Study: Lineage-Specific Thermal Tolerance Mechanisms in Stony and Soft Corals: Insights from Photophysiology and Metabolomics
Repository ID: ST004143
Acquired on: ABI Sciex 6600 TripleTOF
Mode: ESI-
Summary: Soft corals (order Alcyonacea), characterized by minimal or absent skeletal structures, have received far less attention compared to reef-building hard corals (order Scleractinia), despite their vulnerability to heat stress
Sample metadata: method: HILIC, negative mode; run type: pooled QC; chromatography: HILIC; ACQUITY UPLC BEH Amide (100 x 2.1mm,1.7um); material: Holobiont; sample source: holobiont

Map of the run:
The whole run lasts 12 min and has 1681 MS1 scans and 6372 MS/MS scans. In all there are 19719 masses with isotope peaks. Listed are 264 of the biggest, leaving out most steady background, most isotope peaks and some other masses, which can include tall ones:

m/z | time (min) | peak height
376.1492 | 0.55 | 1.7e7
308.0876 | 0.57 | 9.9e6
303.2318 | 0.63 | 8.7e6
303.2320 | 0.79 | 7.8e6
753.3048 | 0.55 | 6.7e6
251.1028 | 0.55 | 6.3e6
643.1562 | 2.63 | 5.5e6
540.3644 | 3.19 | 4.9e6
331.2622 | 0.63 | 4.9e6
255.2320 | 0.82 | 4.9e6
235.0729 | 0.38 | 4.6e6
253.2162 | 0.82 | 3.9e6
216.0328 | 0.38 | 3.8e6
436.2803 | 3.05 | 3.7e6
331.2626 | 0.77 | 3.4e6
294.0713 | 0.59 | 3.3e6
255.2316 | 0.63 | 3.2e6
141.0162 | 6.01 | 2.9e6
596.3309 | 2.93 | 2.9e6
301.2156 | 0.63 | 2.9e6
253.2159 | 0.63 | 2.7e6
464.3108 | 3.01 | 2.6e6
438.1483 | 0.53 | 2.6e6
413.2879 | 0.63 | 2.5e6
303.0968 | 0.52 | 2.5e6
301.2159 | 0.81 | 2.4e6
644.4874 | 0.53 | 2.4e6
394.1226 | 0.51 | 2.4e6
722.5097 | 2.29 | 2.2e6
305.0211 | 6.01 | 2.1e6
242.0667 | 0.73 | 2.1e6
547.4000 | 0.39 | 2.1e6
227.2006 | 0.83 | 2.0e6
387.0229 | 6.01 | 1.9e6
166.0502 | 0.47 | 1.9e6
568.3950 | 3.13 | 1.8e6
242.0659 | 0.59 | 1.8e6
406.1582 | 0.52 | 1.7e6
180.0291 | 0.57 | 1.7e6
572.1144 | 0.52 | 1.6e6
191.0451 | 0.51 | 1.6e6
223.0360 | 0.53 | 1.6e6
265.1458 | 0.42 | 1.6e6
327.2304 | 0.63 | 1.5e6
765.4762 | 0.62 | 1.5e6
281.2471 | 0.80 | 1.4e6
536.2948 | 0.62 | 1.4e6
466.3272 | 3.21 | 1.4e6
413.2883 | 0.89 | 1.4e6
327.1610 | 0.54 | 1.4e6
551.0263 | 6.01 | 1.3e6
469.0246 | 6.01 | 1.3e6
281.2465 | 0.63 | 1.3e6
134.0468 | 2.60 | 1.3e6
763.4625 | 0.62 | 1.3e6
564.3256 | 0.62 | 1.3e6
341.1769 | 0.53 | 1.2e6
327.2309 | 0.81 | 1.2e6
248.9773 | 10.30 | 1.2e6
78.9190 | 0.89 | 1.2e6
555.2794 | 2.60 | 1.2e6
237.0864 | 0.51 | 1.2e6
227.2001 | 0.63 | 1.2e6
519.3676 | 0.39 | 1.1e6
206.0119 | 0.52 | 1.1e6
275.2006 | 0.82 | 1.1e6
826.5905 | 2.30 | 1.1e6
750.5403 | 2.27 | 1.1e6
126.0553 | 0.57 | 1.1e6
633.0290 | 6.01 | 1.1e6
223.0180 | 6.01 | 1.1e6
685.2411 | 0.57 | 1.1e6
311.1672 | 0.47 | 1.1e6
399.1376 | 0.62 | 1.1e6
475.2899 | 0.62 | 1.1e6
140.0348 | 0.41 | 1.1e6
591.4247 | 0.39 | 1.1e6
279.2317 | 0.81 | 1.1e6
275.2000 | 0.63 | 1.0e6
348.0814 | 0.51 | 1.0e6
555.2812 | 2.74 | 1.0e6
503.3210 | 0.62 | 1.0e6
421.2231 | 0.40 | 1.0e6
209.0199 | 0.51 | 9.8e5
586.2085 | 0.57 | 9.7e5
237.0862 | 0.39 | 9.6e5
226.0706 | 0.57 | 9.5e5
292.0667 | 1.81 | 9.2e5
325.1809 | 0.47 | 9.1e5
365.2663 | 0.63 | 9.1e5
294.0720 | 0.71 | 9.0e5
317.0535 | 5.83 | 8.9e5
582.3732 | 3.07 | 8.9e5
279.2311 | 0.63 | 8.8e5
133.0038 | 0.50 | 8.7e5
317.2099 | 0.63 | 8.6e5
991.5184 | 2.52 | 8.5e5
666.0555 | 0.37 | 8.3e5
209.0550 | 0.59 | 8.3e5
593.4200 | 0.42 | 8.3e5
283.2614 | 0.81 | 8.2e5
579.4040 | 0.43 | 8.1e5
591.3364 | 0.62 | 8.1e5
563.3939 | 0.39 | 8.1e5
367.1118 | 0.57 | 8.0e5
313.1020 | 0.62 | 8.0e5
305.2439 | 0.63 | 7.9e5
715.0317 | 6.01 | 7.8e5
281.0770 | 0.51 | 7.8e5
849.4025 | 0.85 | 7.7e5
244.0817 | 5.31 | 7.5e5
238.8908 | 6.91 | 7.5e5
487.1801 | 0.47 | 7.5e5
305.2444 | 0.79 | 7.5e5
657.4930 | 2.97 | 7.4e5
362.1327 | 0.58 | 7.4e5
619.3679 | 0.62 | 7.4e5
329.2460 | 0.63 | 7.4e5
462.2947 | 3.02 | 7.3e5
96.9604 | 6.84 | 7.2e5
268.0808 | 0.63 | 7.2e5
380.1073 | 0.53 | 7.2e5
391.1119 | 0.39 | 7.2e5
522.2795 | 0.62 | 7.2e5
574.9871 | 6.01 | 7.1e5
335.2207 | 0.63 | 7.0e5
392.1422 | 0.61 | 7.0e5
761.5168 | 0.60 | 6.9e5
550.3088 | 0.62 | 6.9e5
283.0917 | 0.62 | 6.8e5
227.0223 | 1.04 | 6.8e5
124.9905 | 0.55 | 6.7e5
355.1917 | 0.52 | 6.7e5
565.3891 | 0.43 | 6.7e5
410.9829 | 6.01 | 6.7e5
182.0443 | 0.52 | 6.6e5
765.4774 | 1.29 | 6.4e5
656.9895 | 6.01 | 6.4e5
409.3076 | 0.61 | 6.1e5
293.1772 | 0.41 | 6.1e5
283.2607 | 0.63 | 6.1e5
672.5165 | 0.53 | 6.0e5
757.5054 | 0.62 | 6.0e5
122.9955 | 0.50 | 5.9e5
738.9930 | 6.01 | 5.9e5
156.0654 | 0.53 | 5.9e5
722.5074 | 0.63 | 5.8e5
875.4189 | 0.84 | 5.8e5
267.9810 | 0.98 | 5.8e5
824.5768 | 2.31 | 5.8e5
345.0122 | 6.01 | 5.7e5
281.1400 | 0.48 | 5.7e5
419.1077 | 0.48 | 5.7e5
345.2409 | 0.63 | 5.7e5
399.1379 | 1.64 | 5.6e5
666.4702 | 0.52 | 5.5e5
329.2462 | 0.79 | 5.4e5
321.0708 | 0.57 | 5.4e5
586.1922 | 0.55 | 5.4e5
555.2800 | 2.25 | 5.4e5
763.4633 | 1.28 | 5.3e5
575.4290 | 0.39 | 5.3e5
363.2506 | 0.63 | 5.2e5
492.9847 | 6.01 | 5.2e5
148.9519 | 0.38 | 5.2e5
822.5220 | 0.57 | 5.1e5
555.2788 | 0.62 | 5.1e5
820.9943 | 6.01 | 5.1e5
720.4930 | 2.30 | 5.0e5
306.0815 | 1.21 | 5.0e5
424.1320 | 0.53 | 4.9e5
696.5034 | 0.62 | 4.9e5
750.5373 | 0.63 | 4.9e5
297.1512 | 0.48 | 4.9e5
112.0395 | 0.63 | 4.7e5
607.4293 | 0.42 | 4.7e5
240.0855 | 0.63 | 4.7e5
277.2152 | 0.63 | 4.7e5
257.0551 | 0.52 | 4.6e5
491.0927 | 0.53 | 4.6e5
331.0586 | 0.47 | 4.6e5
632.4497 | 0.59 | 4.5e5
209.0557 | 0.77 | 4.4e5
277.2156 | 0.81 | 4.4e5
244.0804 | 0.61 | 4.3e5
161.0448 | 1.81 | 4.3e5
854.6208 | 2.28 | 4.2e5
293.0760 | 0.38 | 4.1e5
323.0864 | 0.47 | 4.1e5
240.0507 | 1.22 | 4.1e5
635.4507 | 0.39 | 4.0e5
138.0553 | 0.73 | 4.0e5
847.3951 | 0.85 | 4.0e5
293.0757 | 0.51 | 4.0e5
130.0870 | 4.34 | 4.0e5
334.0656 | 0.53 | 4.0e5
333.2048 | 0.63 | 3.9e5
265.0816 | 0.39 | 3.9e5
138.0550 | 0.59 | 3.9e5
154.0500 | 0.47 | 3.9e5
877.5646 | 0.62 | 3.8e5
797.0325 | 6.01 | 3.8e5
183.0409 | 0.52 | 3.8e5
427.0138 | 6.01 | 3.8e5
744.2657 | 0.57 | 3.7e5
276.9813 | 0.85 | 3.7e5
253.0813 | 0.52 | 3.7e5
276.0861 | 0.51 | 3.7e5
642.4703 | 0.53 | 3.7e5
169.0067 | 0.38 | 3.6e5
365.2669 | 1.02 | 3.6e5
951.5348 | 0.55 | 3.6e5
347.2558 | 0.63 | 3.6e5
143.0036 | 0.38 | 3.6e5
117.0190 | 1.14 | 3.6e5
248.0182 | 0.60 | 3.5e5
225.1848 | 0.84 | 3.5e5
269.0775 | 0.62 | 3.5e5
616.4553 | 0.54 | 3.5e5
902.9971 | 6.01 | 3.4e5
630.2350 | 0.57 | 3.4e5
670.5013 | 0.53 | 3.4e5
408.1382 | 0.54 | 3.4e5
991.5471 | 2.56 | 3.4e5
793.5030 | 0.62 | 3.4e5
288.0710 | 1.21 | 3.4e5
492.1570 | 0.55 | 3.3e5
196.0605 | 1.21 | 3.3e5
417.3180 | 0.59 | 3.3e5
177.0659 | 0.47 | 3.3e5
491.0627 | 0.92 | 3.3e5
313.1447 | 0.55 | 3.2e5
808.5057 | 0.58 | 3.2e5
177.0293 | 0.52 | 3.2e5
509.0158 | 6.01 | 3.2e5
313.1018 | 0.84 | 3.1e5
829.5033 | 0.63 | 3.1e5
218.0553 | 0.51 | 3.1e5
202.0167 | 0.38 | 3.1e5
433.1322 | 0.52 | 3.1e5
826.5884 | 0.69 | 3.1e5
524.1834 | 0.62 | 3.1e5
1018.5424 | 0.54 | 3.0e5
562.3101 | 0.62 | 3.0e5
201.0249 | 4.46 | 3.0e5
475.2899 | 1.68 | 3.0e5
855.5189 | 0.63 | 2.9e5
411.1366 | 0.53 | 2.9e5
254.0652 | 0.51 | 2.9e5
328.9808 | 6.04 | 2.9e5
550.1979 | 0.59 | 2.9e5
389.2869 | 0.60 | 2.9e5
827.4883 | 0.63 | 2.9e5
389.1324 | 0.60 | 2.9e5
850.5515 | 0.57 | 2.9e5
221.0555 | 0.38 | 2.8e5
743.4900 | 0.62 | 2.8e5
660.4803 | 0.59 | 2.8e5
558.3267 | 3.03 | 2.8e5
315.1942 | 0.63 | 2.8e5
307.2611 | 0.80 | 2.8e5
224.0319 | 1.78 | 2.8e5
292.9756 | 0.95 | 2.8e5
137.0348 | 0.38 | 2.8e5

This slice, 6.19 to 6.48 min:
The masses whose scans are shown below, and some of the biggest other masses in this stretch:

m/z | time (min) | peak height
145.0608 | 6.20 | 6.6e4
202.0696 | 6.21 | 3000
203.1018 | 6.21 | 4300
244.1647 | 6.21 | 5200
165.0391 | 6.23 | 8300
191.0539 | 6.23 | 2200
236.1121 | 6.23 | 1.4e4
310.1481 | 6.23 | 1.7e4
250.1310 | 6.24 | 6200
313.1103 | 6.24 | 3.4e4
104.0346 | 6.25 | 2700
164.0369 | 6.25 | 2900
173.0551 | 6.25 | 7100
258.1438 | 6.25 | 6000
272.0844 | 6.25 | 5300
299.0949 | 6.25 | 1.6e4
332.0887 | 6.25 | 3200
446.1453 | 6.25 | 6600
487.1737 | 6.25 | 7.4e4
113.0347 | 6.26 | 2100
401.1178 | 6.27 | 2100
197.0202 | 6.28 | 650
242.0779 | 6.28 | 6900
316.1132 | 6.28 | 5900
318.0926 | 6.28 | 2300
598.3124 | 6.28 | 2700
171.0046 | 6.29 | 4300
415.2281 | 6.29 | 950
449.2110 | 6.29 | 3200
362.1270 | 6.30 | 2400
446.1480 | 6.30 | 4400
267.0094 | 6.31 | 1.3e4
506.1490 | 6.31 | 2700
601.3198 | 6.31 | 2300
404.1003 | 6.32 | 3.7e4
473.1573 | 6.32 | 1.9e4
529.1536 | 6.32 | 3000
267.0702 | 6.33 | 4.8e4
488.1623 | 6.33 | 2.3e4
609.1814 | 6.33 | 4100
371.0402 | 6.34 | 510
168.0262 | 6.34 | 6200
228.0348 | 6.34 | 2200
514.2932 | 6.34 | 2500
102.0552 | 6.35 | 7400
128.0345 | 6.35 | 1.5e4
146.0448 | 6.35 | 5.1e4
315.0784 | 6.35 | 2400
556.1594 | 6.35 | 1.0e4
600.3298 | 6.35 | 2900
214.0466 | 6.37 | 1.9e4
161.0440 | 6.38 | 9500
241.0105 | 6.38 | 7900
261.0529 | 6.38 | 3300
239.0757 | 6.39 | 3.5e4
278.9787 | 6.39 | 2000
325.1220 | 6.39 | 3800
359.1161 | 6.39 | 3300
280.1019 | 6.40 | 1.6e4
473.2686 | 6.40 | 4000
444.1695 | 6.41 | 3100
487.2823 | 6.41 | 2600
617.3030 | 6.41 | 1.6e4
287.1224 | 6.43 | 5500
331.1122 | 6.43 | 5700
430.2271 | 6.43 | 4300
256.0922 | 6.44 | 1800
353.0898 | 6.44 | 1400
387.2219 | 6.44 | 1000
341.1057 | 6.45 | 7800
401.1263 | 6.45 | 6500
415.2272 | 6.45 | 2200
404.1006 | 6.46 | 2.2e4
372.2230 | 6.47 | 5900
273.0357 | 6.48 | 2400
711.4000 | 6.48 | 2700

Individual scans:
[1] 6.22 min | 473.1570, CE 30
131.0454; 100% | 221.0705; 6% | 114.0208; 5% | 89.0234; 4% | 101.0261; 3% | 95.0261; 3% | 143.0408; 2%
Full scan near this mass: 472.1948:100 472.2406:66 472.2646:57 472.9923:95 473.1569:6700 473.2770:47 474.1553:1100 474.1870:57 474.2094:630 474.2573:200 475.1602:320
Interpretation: Low-mass fragments fit 114.0208 C4H4NO3-. Formula candidates: C23H25N2O9- 0.10; C24H29N2O4S2- 0.08.

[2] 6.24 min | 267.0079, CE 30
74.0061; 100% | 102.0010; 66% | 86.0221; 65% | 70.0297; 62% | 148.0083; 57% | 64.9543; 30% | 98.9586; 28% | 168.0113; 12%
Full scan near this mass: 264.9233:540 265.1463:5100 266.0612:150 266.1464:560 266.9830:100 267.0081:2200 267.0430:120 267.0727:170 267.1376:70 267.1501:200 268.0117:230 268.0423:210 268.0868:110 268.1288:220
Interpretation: Ion C7H11N2O5S2-, likely [M-H]- of C7H12N2O5S2; structure open. Class: Carboxylic acids and derivatives.
Fragment ions: 64.9543: HS2-; 70.0297: C3H4NO-; 74.0061: C2H4NS-; 98.9586: H3O2S2-; 102.0010: C3H4NOS-; 148.0083: C4H6NO3S-; 168.0113: C7H6NO2S-
Structure candidates for C7H12N2O5S2 [M-H]-, most likely first: NC(CSSCC(NC=O)C(=O)O)C(=O)O (in silico), p=14%; NC(CSSCC(N)(C=O)C(=O)O)C(=O)O, p=5%; NC(CSSC(C=O)C(N)C(=O)O)C(=O)O, p=4%; not listed, p=77%

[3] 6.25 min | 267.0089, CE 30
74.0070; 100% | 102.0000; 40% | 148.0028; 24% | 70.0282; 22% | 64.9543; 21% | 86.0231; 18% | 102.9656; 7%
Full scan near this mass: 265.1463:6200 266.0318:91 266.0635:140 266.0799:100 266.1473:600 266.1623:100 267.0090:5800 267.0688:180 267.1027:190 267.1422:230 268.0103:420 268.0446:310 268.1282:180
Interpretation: Ion C7H11N2O5S2-, likely [M-H]- of C7H12N2O5S2; structure open. Class: Carboxylic acids and derivatives.
Fragment ions: 64.9543: HS2-; 70.0282: C3H4NO-; 74.0070: C2H4NS-; 86.0231: C3H4NO2-
Structure candidates for C7H12N2O5S2 [M-H]-, most likely first: NC(CSSCC(NC=O)C(=O)O)C(=O)O (in silico), p=14%; NC(CSSCC(N)(C=O)C(=O)O)C(=O)O, p=5%; NC(CSSC(C=O)C(N)C(=O)O)C(=O)O, p=4%; not listed, p=77%

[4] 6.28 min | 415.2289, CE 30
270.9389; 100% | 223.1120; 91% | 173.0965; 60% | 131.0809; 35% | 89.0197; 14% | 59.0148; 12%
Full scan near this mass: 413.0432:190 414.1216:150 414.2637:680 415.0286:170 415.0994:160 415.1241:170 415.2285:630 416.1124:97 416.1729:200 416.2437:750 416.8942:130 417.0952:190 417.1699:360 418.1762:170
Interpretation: Ion C17H31N6O6-, likely [M-H]- of C17H32N6O6; structure open. Class: Polypeptides. This scan alone may not settle the call. The spectrum may be mixed.
Fragment ions: 59.0148: C2H3O2-; 173.0965: C12H13O-

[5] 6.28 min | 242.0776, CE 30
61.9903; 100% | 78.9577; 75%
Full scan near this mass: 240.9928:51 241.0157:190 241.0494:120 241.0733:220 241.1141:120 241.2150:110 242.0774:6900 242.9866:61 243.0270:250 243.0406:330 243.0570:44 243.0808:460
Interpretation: Ion formula C7H17NO6P-; adduct and structure open. This scan alone may not settle the call. Some main peaks are unassigned, so the spectrum may be mixed.

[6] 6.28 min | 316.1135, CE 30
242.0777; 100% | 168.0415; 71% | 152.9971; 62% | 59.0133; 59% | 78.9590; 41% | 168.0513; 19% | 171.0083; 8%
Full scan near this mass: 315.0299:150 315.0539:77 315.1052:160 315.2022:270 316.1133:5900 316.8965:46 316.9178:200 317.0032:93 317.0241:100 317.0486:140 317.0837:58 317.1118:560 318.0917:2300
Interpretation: Glycero-3-phosphocholine, C[N+](C)(C)CCOP(=O)([O-])OCC(O)CO; C8H20NO6P, [M+CH3COO]-. No standard was run. Class: Glycerophospholipids.
Fragment ions: 59.0133: C2H3O2-; 78.9590: O3P- metaphosphate; 152.9971: C3H6O5P- glycerophosphate minus water; 168.0415: C4H11NO4P-; 242.0777: C7H17NO6P- from *[N+](C)(C)CCOP(=O)([O-])OCC(O)CO
Structure candidates for C8H20NO6P [M+CH3COO]-, most likely first: Glycero-3-phosphocholine, C[N+](C)(C)CCOP(=O)([O-])OCC(O)CO, p=99%; not listed, p=1%

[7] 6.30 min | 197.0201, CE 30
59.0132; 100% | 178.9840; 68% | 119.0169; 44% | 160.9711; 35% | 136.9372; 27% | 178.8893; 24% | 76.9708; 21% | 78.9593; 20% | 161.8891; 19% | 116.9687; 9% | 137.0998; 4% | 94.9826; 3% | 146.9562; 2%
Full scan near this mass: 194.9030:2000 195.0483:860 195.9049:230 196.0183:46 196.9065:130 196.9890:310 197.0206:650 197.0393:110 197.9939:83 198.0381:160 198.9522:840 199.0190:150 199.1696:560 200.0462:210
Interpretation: Best ion formula, uncertain: C6H10ClO5-. This ion alone may not settle the call. Some main peaks are unassigned, so the spectrum may be mixed.

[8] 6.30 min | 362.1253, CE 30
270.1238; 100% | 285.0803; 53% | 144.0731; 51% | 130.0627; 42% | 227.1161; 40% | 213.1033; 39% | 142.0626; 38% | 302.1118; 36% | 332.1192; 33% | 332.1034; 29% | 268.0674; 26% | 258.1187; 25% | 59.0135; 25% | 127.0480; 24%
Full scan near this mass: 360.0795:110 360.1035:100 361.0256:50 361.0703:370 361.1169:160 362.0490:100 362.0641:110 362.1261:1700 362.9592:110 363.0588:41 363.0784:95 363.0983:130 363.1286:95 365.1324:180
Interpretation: Ion formula C11H25NO10P-; adduct and structure open. This ion alone may not settle the call.

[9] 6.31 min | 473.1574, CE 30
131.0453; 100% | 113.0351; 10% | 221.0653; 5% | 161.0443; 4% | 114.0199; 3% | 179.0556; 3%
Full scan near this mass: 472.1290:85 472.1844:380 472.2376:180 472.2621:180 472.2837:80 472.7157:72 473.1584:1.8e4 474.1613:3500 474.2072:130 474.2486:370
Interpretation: Formula candidates: C20H29N2O9S- 0.10.

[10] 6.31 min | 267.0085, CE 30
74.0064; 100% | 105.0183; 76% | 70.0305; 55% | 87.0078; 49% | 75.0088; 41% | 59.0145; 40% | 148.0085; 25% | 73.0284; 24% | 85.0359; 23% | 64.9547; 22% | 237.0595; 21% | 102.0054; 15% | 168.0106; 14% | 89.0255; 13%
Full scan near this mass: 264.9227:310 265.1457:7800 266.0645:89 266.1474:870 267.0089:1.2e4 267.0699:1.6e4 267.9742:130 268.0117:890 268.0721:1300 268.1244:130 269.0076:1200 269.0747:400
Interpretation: Ion C7H11N2O5S2-, likely [M-H]- of C7H12N2O5S2; structure open. Class: Carboxylic acids and derivatives.
Fragment ions: 59.0145: C2H3O2-; 70.0305: C3H4NO-; 73.0284: C3H5O2-; 74.0064: C2H4NS-; 87.0078: C3H3O3-; 89.0255: C3H5O3-; 105.0183: C3H5O4-; 148.0085: C4H6NO3S-; 168.0106: C7H6NO2S-
Structure candidates for C7H12N2O5S2 [M-H]-, most likely first: NC(CSSCC(NC=O)C(=O)O)C(=O)O (in silico), p=9%; NC(CSSCC(N)(C=O)C(=O)O)C(=O)O, p=4%; not listed, p=87%

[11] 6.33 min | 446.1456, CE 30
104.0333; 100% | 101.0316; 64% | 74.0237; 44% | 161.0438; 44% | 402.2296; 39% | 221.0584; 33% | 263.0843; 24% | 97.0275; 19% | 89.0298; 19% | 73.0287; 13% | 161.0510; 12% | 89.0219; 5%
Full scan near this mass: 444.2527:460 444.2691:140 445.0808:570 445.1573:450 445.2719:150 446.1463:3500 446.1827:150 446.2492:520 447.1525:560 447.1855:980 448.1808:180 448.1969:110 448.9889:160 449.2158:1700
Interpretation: Low-mass fragments fit 104.0333 C3H6NO3-, 74.0237 C2H4NO2-, 73.0287 C3H5O2-. Formula candidates: C19H28NO9S- 0.18.

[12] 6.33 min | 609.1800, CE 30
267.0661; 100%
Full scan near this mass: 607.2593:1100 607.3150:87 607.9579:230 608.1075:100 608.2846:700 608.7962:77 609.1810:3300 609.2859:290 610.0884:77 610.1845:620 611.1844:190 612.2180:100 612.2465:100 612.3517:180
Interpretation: Best ion formula, uncertain: C28H33O15-.
Fragment ions: 267.0661: C16H11O4-

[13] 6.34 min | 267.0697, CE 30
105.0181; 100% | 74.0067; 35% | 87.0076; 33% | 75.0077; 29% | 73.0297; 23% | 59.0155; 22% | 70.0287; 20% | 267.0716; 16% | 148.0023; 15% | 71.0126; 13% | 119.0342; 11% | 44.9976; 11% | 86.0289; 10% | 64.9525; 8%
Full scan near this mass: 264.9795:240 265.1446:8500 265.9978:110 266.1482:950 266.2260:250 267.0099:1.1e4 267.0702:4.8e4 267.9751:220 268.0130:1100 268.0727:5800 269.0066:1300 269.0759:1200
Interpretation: Ion C9H15O9-, likely [M-H]- of C9H16O9; structure open.
Fragment ions: 44.9976: CHO2-; 59.0155: C2H3O2-; 71.0126: C3H3O2-; 73.0297: C3H5O2-; 75.0077: C2H3O3-; 87.0076: C3H3O3-; 105.0181: C3H5O4-; 119.0342: C4H7O4-; 267.0716: C9H15O9- (precursor)

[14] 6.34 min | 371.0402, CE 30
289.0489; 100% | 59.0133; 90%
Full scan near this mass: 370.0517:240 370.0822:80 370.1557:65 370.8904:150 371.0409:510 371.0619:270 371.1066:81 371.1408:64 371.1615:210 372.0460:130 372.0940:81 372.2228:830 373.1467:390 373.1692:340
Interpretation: Likely inorganic or metal-containing ion. This scan alone may not settle the call. The spectrum may be mixed.

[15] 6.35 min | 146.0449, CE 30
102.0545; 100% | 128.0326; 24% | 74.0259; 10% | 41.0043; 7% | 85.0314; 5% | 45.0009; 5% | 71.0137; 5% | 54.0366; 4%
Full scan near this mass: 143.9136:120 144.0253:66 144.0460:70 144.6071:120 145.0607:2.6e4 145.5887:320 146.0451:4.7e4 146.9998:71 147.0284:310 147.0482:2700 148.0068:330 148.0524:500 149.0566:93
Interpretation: C5H9NO4, seen as [M-H]-. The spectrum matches glutamic acid, NC(CCC(=O)O)C(=O)O (MSI level 2). Regioisomers cannot be ruled out by MS2.
Fragment ions: 41.0043: C2HO-; 54.0366: C3H4N-; 74.0259: C2H4NO2- glycinate; 102.0545: C4H8NO2-

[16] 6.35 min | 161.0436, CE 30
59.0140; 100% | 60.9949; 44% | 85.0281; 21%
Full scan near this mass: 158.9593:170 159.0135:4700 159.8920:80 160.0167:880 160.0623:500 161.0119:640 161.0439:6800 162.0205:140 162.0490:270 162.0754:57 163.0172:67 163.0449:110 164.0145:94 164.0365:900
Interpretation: Best ion formula, uncertain: C6H9O5-.
Fragment ions: 59.0140: C2H3O2-; 60.9949: CHO3-; 85.0281: C4H5O2-

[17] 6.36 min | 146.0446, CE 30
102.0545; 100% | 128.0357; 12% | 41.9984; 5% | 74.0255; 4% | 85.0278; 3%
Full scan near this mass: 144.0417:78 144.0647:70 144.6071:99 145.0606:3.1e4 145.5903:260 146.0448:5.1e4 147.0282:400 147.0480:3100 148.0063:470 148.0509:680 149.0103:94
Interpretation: glutamic acid, C5H9NO4, [M-H]-, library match (level 2). SMILES NC(CCC(=O)O)C(=O)O. Belongs to Organic acids and derivatives / Carboxylic acids and derivatives.
Fragment ions: 41.9984: CNO-; 74.0255: C2H4NO2- glycinate; 85.0278: C4H5O2-; 102.0545: C4H8NO2-; 128.0357: C5H6NO3-

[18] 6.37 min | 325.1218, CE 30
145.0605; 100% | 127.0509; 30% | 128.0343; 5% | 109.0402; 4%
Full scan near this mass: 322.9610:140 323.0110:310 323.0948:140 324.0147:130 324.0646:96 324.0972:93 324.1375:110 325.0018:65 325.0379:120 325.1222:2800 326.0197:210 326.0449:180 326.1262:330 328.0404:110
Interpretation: Precursor loses C6H12O6 to 145.0605. Formula candidates: C15H21N2O4S- 0.23.

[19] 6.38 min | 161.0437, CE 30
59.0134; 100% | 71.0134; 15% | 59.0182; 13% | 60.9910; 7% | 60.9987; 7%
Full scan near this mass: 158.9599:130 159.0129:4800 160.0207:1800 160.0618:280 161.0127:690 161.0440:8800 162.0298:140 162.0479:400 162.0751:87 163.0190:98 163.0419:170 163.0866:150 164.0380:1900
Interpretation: Ion C6H9O5-, likely [M-H]- of C6H10O5; structure open.
Fragment ions: 59.0134: C2H3O2-; 71.0134: C3H3O2-
Structure candidates for C6H10O5 [M-H]-, most likely first: 3,6-anhydro-galactose, OC1OC2COC(C1O)C2O, p=5%; Lichenin, OCC1OC=C(O)C(O)C1O, p=4%; 5-(1-hydroxyethenyl)oxolane-2,3,4-triol, C=C(O)C1OC(O)C(O)C1O, p=4%; not listed, p=87%

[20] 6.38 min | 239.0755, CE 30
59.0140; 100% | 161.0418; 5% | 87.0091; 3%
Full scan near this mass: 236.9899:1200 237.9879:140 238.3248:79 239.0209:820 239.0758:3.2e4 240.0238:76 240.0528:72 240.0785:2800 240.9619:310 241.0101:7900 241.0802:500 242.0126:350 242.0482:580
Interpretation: Ion formula C8H15O8-; adduct and structure open.
Fragment ions: 59.0140: C2H3O2-
Structure candidates for C6H12O6 [M+CH3COO]-, most likely first: myo-Inositol, OC1C(O)C(O)C(O)C(O)C1O, p=30%; not listed, p=70%

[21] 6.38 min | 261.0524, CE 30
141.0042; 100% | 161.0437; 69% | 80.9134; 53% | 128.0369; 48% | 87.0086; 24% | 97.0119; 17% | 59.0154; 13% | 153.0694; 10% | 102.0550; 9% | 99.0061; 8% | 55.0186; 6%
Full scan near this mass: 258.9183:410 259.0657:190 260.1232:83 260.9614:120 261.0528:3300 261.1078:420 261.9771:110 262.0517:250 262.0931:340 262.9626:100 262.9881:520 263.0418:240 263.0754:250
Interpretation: Low-mass fragments fit 102.0550 C4H8NO2-, 87.0086 C3H3O3-, 59.0154 C2H3O2-, 55.0186 C3H3O-.

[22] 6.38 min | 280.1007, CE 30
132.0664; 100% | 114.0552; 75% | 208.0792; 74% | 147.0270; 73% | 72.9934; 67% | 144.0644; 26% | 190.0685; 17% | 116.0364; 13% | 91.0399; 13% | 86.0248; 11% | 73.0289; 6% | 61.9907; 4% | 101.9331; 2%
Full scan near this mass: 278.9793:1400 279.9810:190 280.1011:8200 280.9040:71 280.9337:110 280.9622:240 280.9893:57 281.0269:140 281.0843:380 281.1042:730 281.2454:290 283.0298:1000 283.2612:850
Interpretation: Ion formula C10H18NO8-; adduct and structure open.
Fragment ions: 72.9934: C2HO3-; 73.0289: C3H5O2-; 86.0248: C3H4NO2-; 91.0399: C3H7O3-; 114.0552: C5H8NO2-; 116.0364: C4H6NO3-; 132.0664: C5H10NO3-

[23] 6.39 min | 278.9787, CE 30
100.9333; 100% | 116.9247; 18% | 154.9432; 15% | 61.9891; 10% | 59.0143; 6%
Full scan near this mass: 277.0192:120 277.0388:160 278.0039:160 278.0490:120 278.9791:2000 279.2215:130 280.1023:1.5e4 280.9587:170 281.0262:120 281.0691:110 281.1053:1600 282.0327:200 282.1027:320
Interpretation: Likely inorganic or metal-containing ion.

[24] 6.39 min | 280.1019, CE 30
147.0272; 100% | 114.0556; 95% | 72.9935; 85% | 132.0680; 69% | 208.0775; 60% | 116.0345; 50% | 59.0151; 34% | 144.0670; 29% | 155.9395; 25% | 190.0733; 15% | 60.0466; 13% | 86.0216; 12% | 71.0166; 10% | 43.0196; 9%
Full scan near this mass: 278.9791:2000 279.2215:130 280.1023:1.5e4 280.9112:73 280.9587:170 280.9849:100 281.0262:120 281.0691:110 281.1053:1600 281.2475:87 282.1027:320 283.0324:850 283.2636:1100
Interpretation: Ion C10H18NO8-, likely [M-H]- of C10H19NO8; structure open.
Fragment ions: 43.0196: C2H3O-; 59.0151: C2H3O2-; 60.0466: C2H6NO-; 72.9935: C2HO3-; 114.0556: C5H8NO2-; 116.0345: C4H6NO3-; 132.0680: C5H10NO3-; 144.0670: C6H10NO3-; 190.0733: C7H12NO5-

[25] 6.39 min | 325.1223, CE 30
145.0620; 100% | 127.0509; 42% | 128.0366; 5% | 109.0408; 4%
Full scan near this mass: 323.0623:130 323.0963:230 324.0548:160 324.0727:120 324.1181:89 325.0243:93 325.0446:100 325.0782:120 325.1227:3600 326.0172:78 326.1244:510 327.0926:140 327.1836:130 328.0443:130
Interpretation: Precursor loses C6H12O6 to 145.0620. Formula candidates: C15H21N2O4S- 0.44; C11H21N2O9- 0.14.

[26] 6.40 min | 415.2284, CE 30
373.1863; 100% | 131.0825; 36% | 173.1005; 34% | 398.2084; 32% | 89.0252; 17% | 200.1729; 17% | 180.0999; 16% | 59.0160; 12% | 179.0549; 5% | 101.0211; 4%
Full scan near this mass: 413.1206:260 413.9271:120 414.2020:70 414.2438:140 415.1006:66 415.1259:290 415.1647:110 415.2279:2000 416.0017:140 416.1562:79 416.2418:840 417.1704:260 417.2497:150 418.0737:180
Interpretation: Ion C17H31N6O6-, likely [M-H]- of C17H32N6O6; structure open. Class: Polypeptides. This scan alone may not settle the call.
Fragment ions: 89.0252: C3H5O3-; 131.0825: C5H11N2O2-; 373.1863: C14H25N6O6-; 398.2084: C17H28N5O6-

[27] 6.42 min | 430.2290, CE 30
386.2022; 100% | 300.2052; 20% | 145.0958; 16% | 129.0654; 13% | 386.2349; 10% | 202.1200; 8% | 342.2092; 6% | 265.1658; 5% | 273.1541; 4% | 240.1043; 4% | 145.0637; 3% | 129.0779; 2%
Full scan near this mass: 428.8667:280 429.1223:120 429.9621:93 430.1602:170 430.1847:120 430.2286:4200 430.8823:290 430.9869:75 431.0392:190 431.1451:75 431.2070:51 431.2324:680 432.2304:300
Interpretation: No annotation.

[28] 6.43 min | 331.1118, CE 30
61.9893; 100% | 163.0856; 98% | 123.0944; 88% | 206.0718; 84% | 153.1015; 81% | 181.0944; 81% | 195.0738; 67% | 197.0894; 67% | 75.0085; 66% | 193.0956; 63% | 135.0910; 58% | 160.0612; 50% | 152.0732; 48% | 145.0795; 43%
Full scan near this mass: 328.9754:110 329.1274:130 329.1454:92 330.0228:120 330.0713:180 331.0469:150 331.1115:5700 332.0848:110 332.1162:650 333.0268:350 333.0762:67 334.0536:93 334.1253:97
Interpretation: Low-mass fragments fit 123.0944 C7H11N2-, 75.0085 C2H3O3-.

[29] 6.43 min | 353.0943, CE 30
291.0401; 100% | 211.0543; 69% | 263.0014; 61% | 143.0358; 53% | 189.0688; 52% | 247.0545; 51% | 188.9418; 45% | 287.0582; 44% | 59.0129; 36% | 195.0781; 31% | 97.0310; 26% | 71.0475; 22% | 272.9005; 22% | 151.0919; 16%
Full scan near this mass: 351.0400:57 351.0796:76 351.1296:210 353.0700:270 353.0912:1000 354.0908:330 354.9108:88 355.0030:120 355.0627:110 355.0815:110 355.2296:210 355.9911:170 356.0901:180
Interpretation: Low-mass fragments fit 97.0310 C5H5O2-, 59.0129 C2H3O2-.

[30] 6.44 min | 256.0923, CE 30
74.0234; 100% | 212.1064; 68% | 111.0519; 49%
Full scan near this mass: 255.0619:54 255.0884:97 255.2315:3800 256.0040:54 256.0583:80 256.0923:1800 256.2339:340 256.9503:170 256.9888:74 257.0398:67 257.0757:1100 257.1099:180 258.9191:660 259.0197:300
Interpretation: Best ion formula, uncertain: C10H14N3O5-.

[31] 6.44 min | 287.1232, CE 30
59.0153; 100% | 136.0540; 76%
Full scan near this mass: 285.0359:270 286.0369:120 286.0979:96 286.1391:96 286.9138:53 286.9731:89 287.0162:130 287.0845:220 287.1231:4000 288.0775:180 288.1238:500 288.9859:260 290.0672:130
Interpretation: Best ion formula, uncertain: C12H19N2O6-. This ion alone may not settle the call.
Fragment ions: 59.0153: C2H3O2-

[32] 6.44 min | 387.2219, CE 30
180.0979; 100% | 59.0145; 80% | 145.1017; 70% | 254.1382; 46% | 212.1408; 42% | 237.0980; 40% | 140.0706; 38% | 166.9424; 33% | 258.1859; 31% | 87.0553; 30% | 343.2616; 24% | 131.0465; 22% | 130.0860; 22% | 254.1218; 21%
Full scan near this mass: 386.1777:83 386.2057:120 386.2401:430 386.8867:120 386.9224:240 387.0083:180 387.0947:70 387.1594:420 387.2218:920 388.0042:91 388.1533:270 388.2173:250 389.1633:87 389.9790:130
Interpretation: Low-mass fragments fit 87.0553 C3H7N2O-, 59.0145 C2H3O2-. The spectrum may be mixed.

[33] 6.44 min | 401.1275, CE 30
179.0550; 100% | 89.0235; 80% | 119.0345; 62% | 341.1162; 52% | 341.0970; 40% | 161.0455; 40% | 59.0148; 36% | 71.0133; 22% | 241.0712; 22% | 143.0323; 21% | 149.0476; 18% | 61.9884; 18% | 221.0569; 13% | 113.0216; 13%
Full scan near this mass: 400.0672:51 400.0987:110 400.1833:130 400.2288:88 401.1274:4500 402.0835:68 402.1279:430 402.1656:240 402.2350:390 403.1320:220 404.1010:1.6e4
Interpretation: Ion formula C14H25O13-; adduct and structure open.
Fragment ions: 59.0148: C2H3O2-; 71.0133: C3H3O2-; 89.0235: C3H5O3-; 119.0345: C4H7O4-; 161.0455: C6H9O5-; 179.0550: C6H11O6-; 241.0712: C11H13O6-

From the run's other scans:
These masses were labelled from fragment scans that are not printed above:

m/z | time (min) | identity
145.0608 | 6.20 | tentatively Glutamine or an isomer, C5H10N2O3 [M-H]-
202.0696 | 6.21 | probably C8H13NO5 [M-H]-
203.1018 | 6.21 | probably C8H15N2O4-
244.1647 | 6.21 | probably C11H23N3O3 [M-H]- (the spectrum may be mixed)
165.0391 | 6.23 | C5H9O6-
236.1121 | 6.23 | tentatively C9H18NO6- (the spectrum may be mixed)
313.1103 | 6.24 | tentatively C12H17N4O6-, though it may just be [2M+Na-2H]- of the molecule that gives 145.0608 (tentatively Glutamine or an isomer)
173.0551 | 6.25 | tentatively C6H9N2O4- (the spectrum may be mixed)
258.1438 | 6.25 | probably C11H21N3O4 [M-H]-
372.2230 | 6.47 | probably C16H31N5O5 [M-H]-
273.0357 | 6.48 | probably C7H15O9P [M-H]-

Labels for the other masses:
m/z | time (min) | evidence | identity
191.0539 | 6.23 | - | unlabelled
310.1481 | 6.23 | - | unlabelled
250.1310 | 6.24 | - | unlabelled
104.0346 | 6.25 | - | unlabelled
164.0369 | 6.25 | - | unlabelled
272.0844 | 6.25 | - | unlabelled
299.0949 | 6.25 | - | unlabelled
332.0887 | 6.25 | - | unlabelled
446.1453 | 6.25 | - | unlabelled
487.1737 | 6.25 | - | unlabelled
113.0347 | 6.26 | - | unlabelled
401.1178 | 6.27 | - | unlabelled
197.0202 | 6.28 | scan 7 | tentatively C6H10ClO5- (the spectrum may be mixed)
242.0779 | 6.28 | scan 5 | probably C7H17NO6P- (the spectrum may be mixed)
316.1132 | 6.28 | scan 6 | Glycero-3-phosphocholine, C8H20NO6P [M+CH3COO]-
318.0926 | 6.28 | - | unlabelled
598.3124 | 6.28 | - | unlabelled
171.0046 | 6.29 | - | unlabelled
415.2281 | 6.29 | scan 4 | probably C17H32N6O6 [M-H]- (the spectrum may be mixed)
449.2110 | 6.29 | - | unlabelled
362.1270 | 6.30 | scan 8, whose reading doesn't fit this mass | unlabelled
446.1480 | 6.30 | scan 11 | unlabelled
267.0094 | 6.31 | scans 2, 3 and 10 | probably C7H12N2O5S2 [M-H]-
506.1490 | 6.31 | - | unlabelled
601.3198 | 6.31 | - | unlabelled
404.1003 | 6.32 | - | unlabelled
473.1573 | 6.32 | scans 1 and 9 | unlabelled
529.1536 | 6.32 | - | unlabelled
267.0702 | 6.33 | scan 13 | probably C9H16O9 [M-H]-
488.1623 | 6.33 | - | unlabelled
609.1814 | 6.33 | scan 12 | tentatively C28H33O15-
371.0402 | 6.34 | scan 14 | probably an inorganic or metal-containing ion
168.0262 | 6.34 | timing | probably [M+Na-2H]- of the molecule that gives 146.0448 (putatively glutamic acid)
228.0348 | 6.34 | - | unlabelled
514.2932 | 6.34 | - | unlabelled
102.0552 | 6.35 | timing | probably an in-source fragment of the molecule that gives 146.0448 (putatively glutamic acid)
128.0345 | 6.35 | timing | probably [M-H-H2O]- of the molecule that gives 146.0448 (putatively glutamic acid)
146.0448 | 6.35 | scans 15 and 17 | putatively glutamic acid, C5H9NO4 [M-H]-
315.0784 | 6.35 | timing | probably [2M+Na-2H]- of the molecule that gives 146.0448 (putatively glutamic acid)
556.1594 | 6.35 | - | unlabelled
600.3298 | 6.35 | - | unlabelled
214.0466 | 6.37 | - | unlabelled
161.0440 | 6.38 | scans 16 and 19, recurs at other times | probably C6H10O5 [M-H]- (perhaps background, or a peak's tail)
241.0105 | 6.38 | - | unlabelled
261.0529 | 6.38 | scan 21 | unlabelled
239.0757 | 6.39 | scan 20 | C8H15O8-
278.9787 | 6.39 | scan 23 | probably an inorganic or metal-containing ion
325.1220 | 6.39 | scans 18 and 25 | unlabelled
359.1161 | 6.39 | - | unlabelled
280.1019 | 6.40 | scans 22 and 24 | probably C10H19NO8 [M-H]-
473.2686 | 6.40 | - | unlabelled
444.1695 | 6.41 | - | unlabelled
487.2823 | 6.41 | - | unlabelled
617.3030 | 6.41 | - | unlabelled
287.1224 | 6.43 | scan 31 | tentatively C12H19N2O6-
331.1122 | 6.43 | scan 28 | unlabelled
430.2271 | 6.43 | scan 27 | unlabelled
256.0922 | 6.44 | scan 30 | tentatively C10H14N3O5-
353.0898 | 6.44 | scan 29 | unlabelled
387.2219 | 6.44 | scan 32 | unlabelled
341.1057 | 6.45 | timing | probably [M-H]- of the molecule that gives 401.1263 (C12H22O11)
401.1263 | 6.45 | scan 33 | C14H25O13-, which with 341.1057 and 404.1006 fits [M+CH3COO]- of C12H22O11
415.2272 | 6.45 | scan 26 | probably C17H32N6O6 [M-H]-
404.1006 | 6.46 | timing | probably [M+NO3]- of the molecule that gives 401.1263 (C12H22O11)
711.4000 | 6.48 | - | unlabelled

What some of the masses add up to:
- At 6.35 min, 5 masses probably come from one molecule, putatively glutamic acid (C5H9NO4): 146.0448 [M-H]-, 168.0262 [M+Na-2H]-, 128.0345 [M-H-H2O]-, 315.0784 [2M+Na-2H]- and 102.0552 fragment.
- At 6.45 min, 3 masses probably come from one molecule, C12H22O11: 401.1263 [M+CH3COO]-, 341.1057 [M-H]- and 404.1006 [M+NO3]-.